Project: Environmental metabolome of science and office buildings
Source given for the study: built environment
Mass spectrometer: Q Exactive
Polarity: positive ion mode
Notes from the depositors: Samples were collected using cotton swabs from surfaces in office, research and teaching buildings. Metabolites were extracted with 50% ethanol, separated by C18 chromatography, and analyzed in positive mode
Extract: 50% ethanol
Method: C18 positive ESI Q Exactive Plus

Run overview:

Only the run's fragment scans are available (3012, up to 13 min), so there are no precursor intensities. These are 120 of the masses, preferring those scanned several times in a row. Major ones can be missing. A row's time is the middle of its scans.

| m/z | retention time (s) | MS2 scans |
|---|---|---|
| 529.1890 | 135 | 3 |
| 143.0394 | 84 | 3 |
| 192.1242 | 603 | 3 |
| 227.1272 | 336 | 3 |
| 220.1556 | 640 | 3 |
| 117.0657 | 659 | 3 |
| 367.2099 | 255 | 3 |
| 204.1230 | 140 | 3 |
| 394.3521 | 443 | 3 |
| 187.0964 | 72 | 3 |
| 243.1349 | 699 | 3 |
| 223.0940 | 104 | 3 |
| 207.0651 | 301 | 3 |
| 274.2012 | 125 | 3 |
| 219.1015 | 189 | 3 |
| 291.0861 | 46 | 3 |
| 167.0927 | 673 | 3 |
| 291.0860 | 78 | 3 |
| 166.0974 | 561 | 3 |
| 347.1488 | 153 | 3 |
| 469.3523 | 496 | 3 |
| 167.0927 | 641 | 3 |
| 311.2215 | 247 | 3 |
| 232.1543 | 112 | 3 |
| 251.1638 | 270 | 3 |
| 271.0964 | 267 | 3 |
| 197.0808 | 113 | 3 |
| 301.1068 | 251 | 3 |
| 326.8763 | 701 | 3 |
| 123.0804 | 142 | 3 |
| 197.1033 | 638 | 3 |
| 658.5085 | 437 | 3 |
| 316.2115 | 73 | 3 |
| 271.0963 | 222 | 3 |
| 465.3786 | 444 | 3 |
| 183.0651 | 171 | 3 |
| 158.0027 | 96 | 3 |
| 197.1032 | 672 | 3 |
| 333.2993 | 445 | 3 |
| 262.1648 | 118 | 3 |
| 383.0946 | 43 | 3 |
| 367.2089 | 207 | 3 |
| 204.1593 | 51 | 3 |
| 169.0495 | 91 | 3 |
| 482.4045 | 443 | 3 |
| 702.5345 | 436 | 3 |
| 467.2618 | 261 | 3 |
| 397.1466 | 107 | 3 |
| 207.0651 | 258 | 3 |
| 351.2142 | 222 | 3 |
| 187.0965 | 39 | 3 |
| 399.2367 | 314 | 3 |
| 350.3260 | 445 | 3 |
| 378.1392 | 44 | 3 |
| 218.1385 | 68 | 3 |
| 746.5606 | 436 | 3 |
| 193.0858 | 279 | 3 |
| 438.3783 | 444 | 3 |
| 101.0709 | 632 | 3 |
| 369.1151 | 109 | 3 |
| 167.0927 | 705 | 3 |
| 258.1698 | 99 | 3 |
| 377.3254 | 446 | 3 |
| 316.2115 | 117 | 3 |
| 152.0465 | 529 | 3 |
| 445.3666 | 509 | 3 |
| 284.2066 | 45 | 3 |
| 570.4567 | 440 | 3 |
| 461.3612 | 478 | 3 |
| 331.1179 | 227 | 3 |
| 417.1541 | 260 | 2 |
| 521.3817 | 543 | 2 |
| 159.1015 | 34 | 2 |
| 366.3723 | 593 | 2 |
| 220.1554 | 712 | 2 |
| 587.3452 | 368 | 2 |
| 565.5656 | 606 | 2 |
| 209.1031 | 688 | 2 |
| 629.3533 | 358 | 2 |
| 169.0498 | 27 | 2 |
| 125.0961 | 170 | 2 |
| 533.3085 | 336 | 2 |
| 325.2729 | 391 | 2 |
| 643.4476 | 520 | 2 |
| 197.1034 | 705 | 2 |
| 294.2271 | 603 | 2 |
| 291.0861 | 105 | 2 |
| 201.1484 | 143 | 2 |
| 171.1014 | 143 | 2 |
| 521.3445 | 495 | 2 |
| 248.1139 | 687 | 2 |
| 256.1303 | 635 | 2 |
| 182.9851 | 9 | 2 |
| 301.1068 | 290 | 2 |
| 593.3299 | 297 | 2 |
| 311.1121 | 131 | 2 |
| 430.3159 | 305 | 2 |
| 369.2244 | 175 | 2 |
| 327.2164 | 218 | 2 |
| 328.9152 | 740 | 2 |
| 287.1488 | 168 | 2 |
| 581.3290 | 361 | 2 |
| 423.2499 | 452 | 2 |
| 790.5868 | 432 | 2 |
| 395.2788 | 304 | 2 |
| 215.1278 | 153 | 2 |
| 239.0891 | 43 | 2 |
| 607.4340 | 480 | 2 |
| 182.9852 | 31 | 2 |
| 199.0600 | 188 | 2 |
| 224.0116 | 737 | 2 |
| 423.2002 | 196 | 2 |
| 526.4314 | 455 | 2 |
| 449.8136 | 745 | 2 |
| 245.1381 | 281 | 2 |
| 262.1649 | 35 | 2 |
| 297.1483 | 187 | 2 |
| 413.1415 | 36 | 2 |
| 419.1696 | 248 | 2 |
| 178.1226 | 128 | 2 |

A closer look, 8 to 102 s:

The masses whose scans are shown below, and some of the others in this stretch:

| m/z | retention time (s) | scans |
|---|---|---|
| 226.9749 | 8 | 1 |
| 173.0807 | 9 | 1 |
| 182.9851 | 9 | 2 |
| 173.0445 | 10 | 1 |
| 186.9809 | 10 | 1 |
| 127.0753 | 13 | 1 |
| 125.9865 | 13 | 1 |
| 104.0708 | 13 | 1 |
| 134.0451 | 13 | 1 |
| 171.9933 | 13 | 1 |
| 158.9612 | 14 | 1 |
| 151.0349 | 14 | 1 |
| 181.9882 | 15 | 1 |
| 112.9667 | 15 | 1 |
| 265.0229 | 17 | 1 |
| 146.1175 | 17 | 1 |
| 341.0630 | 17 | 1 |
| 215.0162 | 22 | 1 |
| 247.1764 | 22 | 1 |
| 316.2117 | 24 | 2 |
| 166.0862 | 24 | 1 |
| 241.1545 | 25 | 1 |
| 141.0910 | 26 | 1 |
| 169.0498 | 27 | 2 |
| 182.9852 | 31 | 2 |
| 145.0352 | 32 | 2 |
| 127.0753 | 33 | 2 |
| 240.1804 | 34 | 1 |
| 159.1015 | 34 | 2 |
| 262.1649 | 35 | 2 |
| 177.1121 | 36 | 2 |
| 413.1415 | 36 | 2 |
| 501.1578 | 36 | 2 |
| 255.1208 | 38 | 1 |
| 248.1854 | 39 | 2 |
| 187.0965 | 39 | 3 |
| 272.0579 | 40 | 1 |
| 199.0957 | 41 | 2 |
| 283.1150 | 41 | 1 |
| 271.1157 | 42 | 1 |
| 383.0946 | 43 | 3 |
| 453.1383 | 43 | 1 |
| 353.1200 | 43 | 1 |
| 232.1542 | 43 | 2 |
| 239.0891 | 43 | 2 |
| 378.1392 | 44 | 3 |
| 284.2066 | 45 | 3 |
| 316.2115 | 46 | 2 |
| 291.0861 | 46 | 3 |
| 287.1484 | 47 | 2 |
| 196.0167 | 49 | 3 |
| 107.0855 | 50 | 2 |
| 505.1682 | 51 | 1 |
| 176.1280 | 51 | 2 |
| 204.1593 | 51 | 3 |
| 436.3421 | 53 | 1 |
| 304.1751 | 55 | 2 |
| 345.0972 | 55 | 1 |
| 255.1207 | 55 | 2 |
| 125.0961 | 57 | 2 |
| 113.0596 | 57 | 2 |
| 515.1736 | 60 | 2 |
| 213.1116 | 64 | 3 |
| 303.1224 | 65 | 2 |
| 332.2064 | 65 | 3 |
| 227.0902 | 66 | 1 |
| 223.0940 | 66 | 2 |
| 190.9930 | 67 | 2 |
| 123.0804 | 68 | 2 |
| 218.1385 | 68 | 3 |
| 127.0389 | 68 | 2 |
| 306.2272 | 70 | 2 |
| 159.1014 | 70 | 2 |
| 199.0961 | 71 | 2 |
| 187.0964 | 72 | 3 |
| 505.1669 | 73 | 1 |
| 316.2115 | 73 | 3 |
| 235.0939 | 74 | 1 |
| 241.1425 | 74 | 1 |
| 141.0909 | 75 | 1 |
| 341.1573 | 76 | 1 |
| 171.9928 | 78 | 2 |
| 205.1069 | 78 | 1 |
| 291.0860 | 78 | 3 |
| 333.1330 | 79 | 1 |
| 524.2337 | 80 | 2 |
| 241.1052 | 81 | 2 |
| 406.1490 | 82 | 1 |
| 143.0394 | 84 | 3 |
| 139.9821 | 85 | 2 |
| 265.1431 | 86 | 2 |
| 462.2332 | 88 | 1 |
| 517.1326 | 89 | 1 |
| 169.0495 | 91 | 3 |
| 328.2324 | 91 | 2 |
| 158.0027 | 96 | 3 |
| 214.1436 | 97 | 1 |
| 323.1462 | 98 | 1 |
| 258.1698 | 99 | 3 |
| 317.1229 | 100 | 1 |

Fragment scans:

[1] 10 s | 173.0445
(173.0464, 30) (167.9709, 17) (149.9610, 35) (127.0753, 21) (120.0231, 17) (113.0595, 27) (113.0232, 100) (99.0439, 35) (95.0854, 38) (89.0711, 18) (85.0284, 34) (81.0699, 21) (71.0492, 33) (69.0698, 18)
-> Ion formula probably C7H9O5+.
Assigned peaks:
71.0492: C4H7O+ loss of C3H2O4
85.0284: C4H5O2+ loss of C3H4O3
99.0439: C5H7O2+ loss of C2H2O3
113.0232: C5H5O3+ loss of C2H4O2

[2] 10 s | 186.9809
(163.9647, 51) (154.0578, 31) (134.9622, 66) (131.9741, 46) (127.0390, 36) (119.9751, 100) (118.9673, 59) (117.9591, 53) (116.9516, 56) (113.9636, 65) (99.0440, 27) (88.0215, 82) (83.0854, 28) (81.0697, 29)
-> Reads as inorganic or metal-containing ion.

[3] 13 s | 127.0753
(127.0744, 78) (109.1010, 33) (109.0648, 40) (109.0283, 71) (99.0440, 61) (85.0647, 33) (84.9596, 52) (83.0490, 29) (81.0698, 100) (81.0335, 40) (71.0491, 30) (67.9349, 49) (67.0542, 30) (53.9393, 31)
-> Losses from the precursor: H2O to 109.0648, C2H4 to 99.0440, CH2O2 to 81.0698, C2H6O to 81.0335. Small ions: 109.0648 C7H9O+, 99.0440 C5H7O2+, 85.0647 C5H9O+, 83.0490 C5H7O+, 81.0698 C6H9+, 81.0335 C5H5O+, 71.0491 C4H7O+, 67.0542 C5H7+.

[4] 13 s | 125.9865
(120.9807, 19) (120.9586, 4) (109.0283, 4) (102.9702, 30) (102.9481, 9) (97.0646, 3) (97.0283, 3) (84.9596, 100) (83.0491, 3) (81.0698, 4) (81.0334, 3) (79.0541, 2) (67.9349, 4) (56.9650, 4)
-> Probably not a sample metabolite as such: calcium adduct ion, CaC3H4NO2+.

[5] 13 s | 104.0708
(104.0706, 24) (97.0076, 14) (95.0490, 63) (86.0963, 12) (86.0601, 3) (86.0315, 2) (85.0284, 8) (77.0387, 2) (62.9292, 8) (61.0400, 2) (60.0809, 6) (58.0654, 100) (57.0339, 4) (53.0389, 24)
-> Ion formula probably C4H10NO2+.

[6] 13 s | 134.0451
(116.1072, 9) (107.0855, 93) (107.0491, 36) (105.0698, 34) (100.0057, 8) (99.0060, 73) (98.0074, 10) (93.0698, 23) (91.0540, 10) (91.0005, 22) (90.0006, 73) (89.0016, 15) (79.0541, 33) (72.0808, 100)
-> Ion formula probably C4H8NO4+. This scan alone may not settle the call. Some main peaks are unassigned, so the spectrum may be mixed.

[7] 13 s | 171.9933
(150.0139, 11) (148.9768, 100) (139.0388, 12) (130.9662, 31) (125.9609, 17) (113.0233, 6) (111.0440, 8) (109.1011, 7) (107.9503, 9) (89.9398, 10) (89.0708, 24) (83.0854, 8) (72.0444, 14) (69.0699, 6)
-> Reads as inorganic or metal-containing ion.

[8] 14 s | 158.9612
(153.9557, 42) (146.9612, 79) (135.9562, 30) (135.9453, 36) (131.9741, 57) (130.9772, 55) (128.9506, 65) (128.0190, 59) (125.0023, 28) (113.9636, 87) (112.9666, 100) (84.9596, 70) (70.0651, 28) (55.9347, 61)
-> Reads as inorganic or metal-containing ion.

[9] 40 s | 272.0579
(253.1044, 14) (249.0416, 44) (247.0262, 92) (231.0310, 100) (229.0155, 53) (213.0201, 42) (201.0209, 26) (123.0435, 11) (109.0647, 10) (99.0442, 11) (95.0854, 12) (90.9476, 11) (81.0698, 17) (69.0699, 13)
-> Probably not a sample metabolite as such: iron adduct ion, FeC10H18NO4+.

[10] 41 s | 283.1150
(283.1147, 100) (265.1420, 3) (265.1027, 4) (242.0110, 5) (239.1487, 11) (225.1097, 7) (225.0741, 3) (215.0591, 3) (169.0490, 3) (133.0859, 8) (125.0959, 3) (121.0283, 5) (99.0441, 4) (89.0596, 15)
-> Ion formula probably C12H20NaO6+.
Assigned peaks:
89.0596: C4H9O2+ loss of C8H11NaO4
99.0441: C5H7O2+ loss of C7H13NaO4
121.0283: C7H5O2+
133.0859: C6H13O3+ loss of C6H7NaO3
169.0490: C8H9O4+
225.0741: C9H14NaO5+ loss of C3H6O
225.1097: C10H18NaO4+ loss of C2H2O2
283.1147: C12H20NaO6+ precursor

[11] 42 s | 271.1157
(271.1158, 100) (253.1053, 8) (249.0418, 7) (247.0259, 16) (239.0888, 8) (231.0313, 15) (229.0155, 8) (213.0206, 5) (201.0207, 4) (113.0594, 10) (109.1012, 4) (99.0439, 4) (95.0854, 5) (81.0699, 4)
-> Ion formula probably C11H20NaO6+.
Assigned peaks:
81.0699: C6H9+ loss of C5H11NaO6
95.0854: C7H11+ loss of C4H9NaO6
99.0439: C5H7O2+ loss of C6H13NaO4
109.1012: C8H13+ loss of C3H7NaO6
113.0594: C6H9O2+ loss of C5H11NaO4
239.0888: C10H16NaO5+ loss of CH4O
253.1053: C11H18NaO5+ loss of H2O
271.1158: C11H20NaO6+ precursor

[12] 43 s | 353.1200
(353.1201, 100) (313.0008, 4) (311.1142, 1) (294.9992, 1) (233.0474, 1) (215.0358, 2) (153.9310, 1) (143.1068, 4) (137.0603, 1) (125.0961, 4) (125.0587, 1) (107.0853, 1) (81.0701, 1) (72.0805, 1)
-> Ion formula probably C15H22NaO8+. This scan alone may not settle the call.
Assigned peaks:
81.0701: C6H9+
107.0853: C8H11+
125.0587: C7H9O2+
137.0603: C8H9O2+
143.1068: C8H15O2+
353.1201: C15H22NaO8+ precursor

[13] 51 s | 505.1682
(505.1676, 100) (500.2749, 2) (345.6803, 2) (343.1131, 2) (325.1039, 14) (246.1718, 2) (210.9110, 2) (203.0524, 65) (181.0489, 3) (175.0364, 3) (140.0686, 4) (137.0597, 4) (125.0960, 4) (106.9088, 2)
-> Tentatively Hovetrichoside A, COc1cc(C(CO)C(OC2OC(CO)C(O)C(O)C2O)c2ccc(O)c(OC)c2)ccc1O or a related isomer (C23H30O11, [M+Na]+). Class: Stilbenes.
Assigned peaks:
137.0597: C8H9O2+
175.0364: C8H8NaO3+
203.0524: C6H12NaO6+
325.1039: C17H18NaO5+ loss of C6H12O6
505.1676: C23H30NaO11+ precursor

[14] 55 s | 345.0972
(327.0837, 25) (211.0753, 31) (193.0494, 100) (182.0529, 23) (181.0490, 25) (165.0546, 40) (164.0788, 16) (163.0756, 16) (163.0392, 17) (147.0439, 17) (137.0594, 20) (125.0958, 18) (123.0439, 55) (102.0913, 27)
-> C18H17O7+; most likely C18H16O7 as [M+H]+. No structure assigned.
Assigned peaks:
123.0439: C7H7O2+
137.0594: C8H9O2+
147.0439: C9H7O2+ loss of C9H10O5
163.0392: C9H7O3+ loss of C9H10O4
163.0756: C10H11O2+ loss of C8H6O5
165.0546: C9H9O3+ loss of C9H8O4
181.0490: C9H9O4+ loss of C9H8O3
193.0494: C10H9O4+ loss of C8H8O3
211.0753: C14H11O2+ loss of C4H6O5

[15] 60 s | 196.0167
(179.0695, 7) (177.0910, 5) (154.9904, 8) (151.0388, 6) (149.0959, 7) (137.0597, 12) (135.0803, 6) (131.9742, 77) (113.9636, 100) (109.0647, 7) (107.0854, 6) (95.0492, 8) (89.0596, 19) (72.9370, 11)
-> Probably not a sample metabolite as such: iron adduct ion, FeC6H10N3O+.

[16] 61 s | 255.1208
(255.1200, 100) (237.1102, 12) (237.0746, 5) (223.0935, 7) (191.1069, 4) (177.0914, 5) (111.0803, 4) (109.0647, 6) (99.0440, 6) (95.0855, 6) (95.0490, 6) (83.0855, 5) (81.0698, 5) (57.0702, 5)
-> Ion formula probably C11H20NaO5+. This scan alone may not settle the call.
Assigned peaks:
57.0702: C4H9+ loss of C7H11NaO5
81.0698: C6H9+ loss of C5H11NaO5
83.0855: C6H11+ loss of C5H9NaO5
95.0490: C6H7O+
95.0855: C7H11+ loss of C4H9NaO5
99.0440: C5H7O2+ loss of C6H13NaO3
109.0647: C7H9O+
111.0803: C7H11O+ loss of C4H9NaO4
177.0914: C11H13O2+
223.0935: C10H16NaO4+ loss of CH4O
237.1102: C11H18NaO4+ loss of H2O
255.1200: C11H20NaO5+ precursor

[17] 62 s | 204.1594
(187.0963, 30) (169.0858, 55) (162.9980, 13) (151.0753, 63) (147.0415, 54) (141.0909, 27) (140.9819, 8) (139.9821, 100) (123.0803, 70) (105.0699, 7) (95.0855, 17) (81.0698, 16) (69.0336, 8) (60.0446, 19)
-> Ion formula probably C10H22NO3+. This scan alone may not settle the call. Some main peaks are unassigned, so the spectrum may be mixed.

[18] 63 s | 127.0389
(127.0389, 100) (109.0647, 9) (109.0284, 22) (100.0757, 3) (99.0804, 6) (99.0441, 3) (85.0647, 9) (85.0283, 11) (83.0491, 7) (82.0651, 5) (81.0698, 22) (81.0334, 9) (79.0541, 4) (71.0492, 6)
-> The ion is C6H7O3+.
Assigned peaks:
71.0492: C4H7O+ loss of C2O2
81.0334: C5H5O+ loss of CH2O2
83.0491: C5H7O+ loss of CO2
85.0283: C4H5O2+ loss of C2H2O
99.0441: C5H7O2+ loss of CO
109.0284: C6H5O2+ loss of H2O
127.0389: C6H7O3+ precursor

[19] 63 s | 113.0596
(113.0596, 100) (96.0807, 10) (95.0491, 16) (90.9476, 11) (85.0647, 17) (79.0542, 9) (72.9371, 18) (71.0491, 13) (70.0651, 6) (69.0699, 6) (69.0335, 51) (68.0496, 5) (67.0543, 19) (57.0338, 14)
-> Losses from the precursor: H2O to 95.0491, CO to 85.0647, C2H2O to 71.0491, CH2O2 to 67.0543. Small ions: 95.0491 C6H7O+, 85.0647 C5H9O+, 79.0542 C6H7+, 71.0491 C4H7O+, 69.0699 C5H9+, 69.0335 C4H5O+, 68.0496 C4H6N+, 67.0543 C5H7+, 57.0338 C3H5O+.

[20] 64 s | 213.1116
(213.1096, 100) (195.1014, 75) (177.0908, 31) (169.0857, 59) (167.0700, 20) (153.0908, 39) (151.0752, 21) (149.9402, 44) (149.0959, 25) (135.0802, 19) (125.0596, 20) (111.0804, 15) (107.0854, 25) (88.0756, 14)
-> Losses from the precursor: H2O to 195.1014, 2 H2O to 177.0908, C2H4O2 to 153.0908, CH2O2 + H2O to 149.0959. Small ions: 149.0959 C10H13O+, 135.0802 C9H11O+, 125.0596 C7H9O2+, 111.0804 C7H11O+, 107.0854 C8H11+, 88.0756 C4H10NO+.

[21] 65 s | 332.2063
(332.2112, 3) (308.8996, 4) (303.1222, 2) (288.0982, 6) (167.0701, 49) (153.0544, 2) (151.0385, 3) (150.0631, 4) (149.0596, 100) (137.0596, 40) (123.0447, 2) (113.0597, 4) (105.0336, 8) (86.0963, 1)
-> C16H30NO6+; most likely C16H26O6 as [M+NH4]+. No structure assigned. This scan alone may not settle the call.
Assigned peaks:
105.0336: C7H5O+
137.0596: C8H9O2+
149.0596: C9H9O2+
167.0701: C9H11O3+

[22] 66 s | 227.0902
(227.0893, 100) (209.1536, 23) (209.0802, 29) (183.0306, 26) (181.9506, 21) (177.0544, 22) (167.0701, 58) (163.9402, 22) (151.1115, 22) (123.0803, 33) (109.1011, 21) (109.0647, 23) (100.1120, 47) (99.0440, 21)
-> Losses from the precursor: H2O to 209.0802, C2H4O2 to 167.0701. Small ions: 151.1115 C10H15O+, 109.1011 C8H13+, 109.0647 C7H9O+, 99.0440 C5H7O2+.

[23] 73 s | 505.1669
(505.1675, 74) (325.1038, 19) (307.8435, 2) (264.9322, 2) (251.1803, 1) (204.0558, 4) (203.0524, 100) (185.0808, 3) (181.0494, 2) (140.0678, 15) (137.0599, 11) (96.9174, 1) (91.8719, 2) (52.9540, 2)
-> Tentatively Hovetrichoside A, COc1cc(C(CO)C(OC2OC(CO)C(O)C(O)C2O)c2ccc(O)c(OC)c2)ccc1O or a related isomer (C23H30O11, [M+Na]+). Class: Stilbenes.
Assigned peaks:
137.0599: C8H9O2+
203.0524: C6H12NaO6+
325.1038: C17H18NaO5+ loss of C6H12O6
505.1675: C23H30NaO11+ precursor

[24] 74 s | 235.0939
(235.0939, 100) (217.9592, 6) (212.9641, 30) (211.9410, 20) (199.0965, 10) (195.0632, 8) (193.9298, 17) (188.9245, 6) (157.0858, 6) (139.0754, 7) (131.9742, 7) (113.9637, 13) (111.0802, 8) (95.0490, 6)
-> Ion formula probably C11H16NaO4+.

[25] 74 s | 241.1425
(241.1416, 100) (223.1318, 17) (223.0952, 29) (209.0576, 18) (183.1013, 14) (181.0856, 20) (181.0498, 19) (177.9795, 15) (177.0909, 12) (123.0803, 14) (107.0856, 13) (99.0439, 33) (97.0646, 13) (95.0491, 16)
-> Losses from the precursor: H2O to 223.1318. Small ions: 107.0856 C8H11+, 99.0439 C5H7O2+, 97.0646 C6H9O+, 95.0491 C6H7O+.

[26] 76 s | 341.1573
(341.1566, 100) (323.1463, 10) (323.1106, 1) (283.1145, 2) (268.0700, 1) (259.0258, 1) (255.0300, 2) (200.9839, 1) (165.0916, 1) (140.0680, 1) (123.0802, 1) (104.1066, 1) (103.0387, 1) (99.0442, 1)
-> Ion formula probably C15H26NaO7+.
Assigned peaks:
99.0442: C5H7O2+
103.0387: C4H7O3+
165.0916: C10H13O2+
283.1145: C12H20NaO6+ loss of C3H6O
323.1463: C15H24NaO6+ loss of H2O
341.1566: C15H26NaO7+ precursor

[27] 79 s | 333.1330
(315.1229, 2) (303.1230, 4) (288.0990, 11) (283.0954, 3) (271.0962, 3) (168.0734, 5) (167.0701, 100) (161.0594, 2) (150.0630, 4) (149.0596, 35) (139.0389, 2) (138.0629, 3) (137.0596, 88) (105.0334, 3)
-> The ion is C18H21O6+.
Assigned peaks:
137.0596: C8H9O2+ loss of C10H12O4
149.0596: C9H9O2+ loss of C9H12O4
167.0701: C9H11O3+ loss of C9H10O3
288.0990: C16H16O5+•

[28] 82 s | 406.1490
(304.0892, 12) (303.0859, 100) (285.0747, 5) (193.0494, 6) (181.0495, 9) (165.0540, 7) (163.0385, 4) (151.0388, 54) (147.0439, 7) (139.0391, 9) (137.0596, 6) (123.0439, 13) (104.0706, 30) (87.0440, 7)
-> C20H24NO8+; most likely C20H23NO8 as [M+H]+. No structure assigned. Class: Flavonoids.
Structure candidates for C20H23NO8 [M+H]+, most likely first:
20% O=C(O)CCCNCc1c(O)cc(O)c2c1OC(c1ccc(O)c(O)c1)C(O)C2 (in silico)
80% other
Assigned peaks:
87.0440: C4H7O2+
104.0706: C4H10NO2+
123.0439: C7H7O2+
137.0596: C8H9O2+
139.0391: C7H7O3+
147.0439: C9H7O2+
151.0388: C8H7O3+
163.0385: C9H7O3+
165.0540: C9H9O3+
181.0495: C9H9O4+
193.0494: C10H9O4+
285.0747: C16H13O5+ loss of C4H11NO3
303.0859: C16H15O6+ loss of C4H9NO2

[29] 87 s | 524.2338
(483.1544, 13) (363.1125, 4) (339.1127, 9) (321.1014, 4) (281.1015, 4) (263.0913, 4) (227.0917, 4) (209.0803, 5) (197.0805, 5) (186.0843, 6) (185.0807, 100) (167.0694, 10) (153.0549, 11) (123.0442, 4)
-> C22H38NO13+; most likely C22H34O13 as [M+NH4]+. No structure assigned.
Assigned peaks:
123.0442: C7H7O2+
153.0549: C8H9O3+
167.0694: C9H11O3+
185.0807: C9H13O4+
197.0805: C10H13O4+
209.0803: C11H13O4+
263.0913: C14H15O5+
281.1015: C14H17O6+
321.1014: C9H21O12+

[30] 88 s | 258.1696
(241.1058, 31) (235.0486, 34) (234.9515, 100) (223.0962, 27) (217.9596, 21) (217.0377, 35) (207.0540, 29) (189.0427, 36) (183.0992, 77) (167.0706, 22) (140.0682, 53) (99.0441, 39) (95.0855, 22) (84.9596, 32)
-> Ion formula probably C13H24NO4+. Some main peaks are unassigned, so the spectrum may be mixed.

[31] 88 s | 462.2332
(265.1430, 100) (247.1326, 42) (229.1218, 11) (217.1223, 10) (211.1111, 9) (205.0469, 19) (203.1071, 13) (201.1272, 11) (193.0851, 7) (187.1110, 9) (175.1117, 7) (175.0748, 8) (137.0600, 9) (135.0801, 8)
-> C21H36NO10+; most likely C21H32O10 as [M+NH4]+. No structure assigned. Class: Prenol lipids.
Structure candidates for C21H32O10 [M+NH4]+, most likely first:
27% dihydrophaseic acid 4-O-glucoside, CC(C=CC1(O)C2(C)COC1(C)CC(OC1OC(CO)C(O)C(O)C1O)C2)=CC(=O)O
5% CC1C2(OC3OC(CO)C(O)C(O)C3O)CC34CC(=O)OC3(CC(O)C4C)C1(C)CO2
68% other
Assigned peaks:
135.0801: C9H11O+
137.0600: C8H9O2+
175.0748: C11H11O2+
175.1117: C12H15O+
187.1110: C13H15O+
193.0851: C11H13O3+
201.1272: C14H17O+
203.1071: C13H15O2+
211.1111: C15H15O+
217.1223: C14H17O2+
229.1218: C15H17O2+
247.1326: C15H19O3+
265.1430: C15H21O4+ loss of C6H15NO6

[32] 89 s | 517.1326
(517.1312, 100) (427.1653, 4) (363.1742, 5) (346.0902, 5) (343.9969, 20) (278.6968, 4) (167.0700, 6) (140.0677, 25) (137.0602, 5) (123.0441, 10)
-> Ion formula probably C23H26NaO12+.

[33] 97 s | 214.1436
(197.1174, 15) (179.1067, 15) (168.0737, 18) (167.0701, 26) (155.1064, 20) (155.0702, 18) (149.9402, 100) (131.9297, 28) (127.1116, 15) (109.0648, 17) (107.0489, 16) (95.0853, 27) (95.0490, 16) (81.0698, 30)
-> C11H20NO3+; most likely C11H16O3 as [M+NH4]+. No structure assigned.
Assigned peaks:
81.0698: C6H9+ loss of C5H11NO3
95.0490: C6H7O+ loss of C5H13NO2
95.0853: C7H11+ loss of C4H9NO3
107.0489: C7H7O+
109.0648: C7H9O+ loss of C4H11NO2
127.1116: C8H15O+ loss of C3H5NO2
155.0702: C8H11O3+ loss of C3H9N
155.1064: C9H15O2+ loss of C2H5NO
179.1067: C11H15O2+ loss of H2O + NH3
197.1174: C11H17O3+ loss of NH3

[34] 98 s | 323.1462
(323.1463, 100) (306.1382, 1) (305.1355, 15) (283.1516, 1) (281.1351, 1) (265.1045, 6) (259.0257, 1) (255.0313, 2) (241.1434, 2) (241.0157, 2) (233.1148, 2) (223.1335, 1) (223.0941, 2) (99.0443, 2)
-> C15H24NaO6+; most likely C15H24O6 as [M+Na]+. No structure assigned.
Assigned peaks:
99.0443: C5H7O2+
223.0941: C10H16NaO4+ loss of C5H8O2
223.1335: C13H19O3+ loss of C2H5NaO3
233.1148: C12H18NaO3+ loss of C3H6O3
241.1434: C13H21O4+ loss of C2H3NaO2
265.1045: C12H18NaO5+ loss of C3H6O
281.1351: C13H22NaO5+ loss of C2H2O
305.1355: C15H22NaO5+ loss of H2O
323.1463: C15H24NaO6+ precursor

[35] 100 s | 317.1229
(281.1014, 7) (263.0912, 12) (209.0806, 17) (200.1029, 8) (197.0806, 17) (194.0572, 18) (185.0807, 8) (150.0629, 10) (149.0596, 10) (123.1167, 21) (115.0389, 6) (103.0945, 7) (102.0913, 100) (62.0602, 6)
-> C14H21O8+; most likely C14H20O8 as [M+H]+. No structure assigned.

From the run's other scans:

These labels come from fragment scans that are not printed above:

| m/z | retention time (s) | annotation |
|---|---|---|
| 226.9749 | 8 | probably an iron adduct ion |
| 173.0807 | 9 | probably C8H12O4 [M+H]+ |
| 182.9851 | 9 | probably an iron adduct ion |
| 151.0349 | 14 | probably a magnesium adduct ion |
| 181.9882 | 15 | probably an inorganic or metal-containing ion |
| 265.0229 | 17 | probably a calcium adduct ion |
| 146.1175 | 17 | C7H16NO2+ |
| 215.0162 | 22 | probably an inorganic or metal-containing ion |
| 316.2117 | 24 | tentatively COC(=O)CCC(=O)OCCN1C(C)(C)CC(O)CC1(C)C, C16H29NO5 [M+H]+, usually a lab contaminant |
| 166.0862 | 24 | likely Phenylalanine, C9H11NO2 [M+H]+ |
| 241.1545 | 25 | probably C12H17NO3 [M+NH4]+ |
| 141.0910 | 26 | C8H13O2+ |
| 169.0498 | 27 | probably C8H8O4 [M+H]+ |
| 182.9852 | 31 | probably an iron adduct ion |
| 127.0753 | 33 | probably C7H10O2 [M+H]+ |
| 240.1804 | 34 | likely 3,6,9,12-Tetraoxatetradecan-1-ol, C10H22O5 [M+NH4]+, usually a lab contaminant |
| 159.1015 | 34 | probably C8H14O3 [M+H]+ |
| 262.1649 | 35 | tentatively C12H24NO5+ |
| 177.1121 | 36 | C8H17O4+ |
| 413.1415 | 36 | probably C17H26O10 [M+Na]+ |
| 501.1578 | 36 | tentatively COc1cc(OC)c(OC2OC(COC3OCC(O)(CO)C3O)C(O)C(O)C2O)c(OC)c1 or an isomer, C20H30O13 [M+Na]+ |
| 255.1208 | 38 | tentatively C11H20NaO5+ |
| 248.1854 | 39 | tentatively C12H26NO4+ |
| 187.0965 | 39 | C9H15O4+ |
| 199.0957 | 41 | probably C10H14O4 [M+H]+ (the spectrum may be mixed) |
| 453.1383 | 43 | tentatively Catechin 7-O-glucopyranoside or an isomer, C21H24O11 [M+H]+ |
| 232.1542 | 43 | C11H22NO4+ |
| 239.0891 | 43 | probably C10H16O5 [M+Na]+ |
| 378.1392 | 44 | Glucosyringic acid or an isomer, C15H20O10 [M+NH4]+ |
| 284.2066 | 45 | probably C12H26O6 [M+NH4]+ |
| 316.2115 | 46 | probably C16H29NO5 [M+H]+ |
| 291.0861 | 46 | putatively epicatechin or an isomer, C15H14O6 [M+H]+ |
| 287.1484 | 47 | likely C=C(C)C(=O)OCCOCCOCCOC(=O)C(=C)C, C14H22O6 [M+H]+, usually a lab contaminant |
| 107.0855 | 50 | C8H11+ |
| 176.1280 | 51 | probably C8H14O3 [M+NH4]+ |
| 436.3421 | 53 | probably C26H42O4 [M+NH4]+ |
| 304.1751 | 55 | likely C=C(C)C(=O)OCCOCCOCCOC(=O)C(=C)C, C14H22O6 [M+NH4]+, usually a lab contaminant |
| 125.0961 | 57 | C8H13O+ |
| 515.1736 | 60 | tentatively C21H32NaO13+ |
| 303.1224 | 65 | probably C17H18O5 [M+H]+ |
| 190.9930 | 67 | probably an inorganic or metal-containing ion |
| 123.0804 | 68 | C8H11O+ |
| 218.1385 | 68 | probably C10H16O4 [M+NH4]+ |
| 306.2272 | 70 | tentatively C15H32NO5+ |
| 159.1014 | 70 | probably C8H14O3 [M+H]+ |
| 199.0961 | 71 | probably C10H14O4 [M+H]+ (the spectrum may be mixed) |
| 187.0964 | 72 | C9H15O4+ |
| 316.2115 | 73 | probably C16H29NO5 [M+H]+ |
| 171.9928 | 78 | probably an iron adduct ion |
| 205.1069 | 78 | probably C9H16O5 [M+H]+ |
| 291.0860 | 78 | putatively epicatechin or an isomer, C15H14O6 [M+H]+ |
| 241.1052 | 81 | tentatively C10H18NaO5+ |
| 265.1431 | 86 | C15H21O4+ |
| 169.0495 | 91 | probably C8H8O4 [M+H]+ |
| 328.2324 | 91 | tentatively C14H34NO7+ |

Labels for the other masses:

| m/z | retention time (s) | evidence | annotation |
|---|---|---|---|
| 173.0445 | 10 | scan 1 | tentatively C7H9O5+ |
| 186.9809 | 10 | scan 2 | probably an inorganic or metal-containing ion |
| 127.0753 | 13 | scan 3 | unknown |
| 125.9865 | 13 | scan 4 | probably a calcium adduct ion |
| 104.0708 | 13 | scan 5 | tentatively C4H10NO2+ |
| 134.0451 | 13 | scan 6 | tentatively C4H8NO4+ (the spectrum may be mixed) |
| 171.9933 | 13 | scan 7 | probably an inorganic or metal-containing ion |
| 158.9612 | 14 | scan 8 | probably an inorganic or metal-containing ion |
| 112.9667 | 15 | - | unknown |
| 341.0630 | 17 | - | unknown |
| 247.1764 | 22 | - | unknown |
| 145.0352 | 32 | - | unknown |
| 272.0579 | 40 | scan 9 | probably an iron adduct ion |
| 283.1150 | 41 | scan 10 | tentatively C12H20NaO6+ |
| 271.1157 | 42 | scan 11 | tentatively C11H20NaO6+ |
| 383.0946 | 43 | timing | probably [M+Na]+ of the molecule that gives 378.1392 (Glucosyringic acid or an isomer) |
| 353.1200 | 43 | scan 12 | tentatively C15H22NaO8+ |
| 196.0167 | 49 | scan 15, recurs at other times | probably an iron adduct ion (perhaps background, or a peak's tail) |
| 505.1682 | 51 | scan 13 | tentatively Hovetrichoside A or an isomer, C23H30O11 [M+Na]+ |
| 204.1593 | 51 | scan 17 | tentatively C10H22NO3+ (the spectrum may be mixed) |
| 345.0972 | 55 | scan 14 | probably C18H16O7 [M+H]+ |
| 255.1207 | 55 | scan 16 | tentatively C11H20NaO5+ |
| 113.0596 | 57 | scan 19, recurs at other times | unknown (perhaps background, or a peak's tail) |
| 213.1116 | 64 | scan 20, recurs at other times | unknown (perhaps background, or a peak's tail) |
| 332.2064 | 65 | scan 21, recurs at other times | probably C16H26O6 [M+NH4]+ (perhaps background, or a peak's tail) |
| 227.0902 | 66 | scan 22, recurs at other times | unknown (perhaps background, or a peak's tail) |
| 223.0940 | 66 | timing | probably [M+Na]+ of the molecule that gives 218.1385 (C10H16O4) |
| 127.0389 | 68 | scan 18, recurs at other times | C6H7O3+ (perhaps background, or a peak's tail) |
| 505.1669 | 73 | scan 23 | tentatively Hovetrichoside A or an isomer, C23H30O11 [M+Na]+ |
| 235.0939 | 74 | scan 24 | tentatively C11H16NaO4+ |
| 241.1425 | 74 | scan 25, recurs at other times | unknown (perhaps background, or a peak's tail) |
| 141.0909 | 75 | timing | probably [M+H-H2O]+ of the molecule that gives 159.1014 (C8H14O3) |
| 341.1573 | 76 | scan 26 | tentatively C15H26NaO7+ |
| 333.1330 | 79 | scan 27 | C18H21O6+ |
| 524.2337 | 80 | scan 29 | probably C22H34O13 [M+NH4]+ |
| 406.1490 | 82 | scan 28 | probably C20H23NO8 [M+H]+ |
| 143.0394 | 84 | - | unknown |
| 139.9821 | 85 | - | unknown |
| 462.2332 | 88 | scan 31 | probably C21H32O10 [M+NH4]+ |
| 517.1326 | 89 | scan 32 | tentatively C23H26NaO12+ |
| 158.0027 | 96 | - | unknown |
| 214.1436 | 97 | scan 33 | probably C11H16O3 [M+NH4]+ |
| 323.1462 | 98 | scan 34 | probably C15H24O6 [M+Na]+ |
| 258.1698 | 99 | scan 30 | tentatively C13H24NO4+ (the spectrum may be mixed) |
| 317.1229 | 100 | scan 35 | probably C14H20O8 [M+H]+ |

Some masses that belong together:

- At 44 s, 2 masses probably come from one molecule, Glucosyringic acid or an isomer (C15H20O10): 378.1392 [M+NH4]+ and 383.0946 [M+Na]+.
- At 68 s, 2 masses probably come from one molecule, C10H16O4: 218.1385 [M+NH4]+ and 223.0940 [M+Na]+.
- At 70 s, 2 masses probably come from one molecule, C8H14O3: 159.1014 [M+H]+ and 141.0909 [M+H-H2O]+.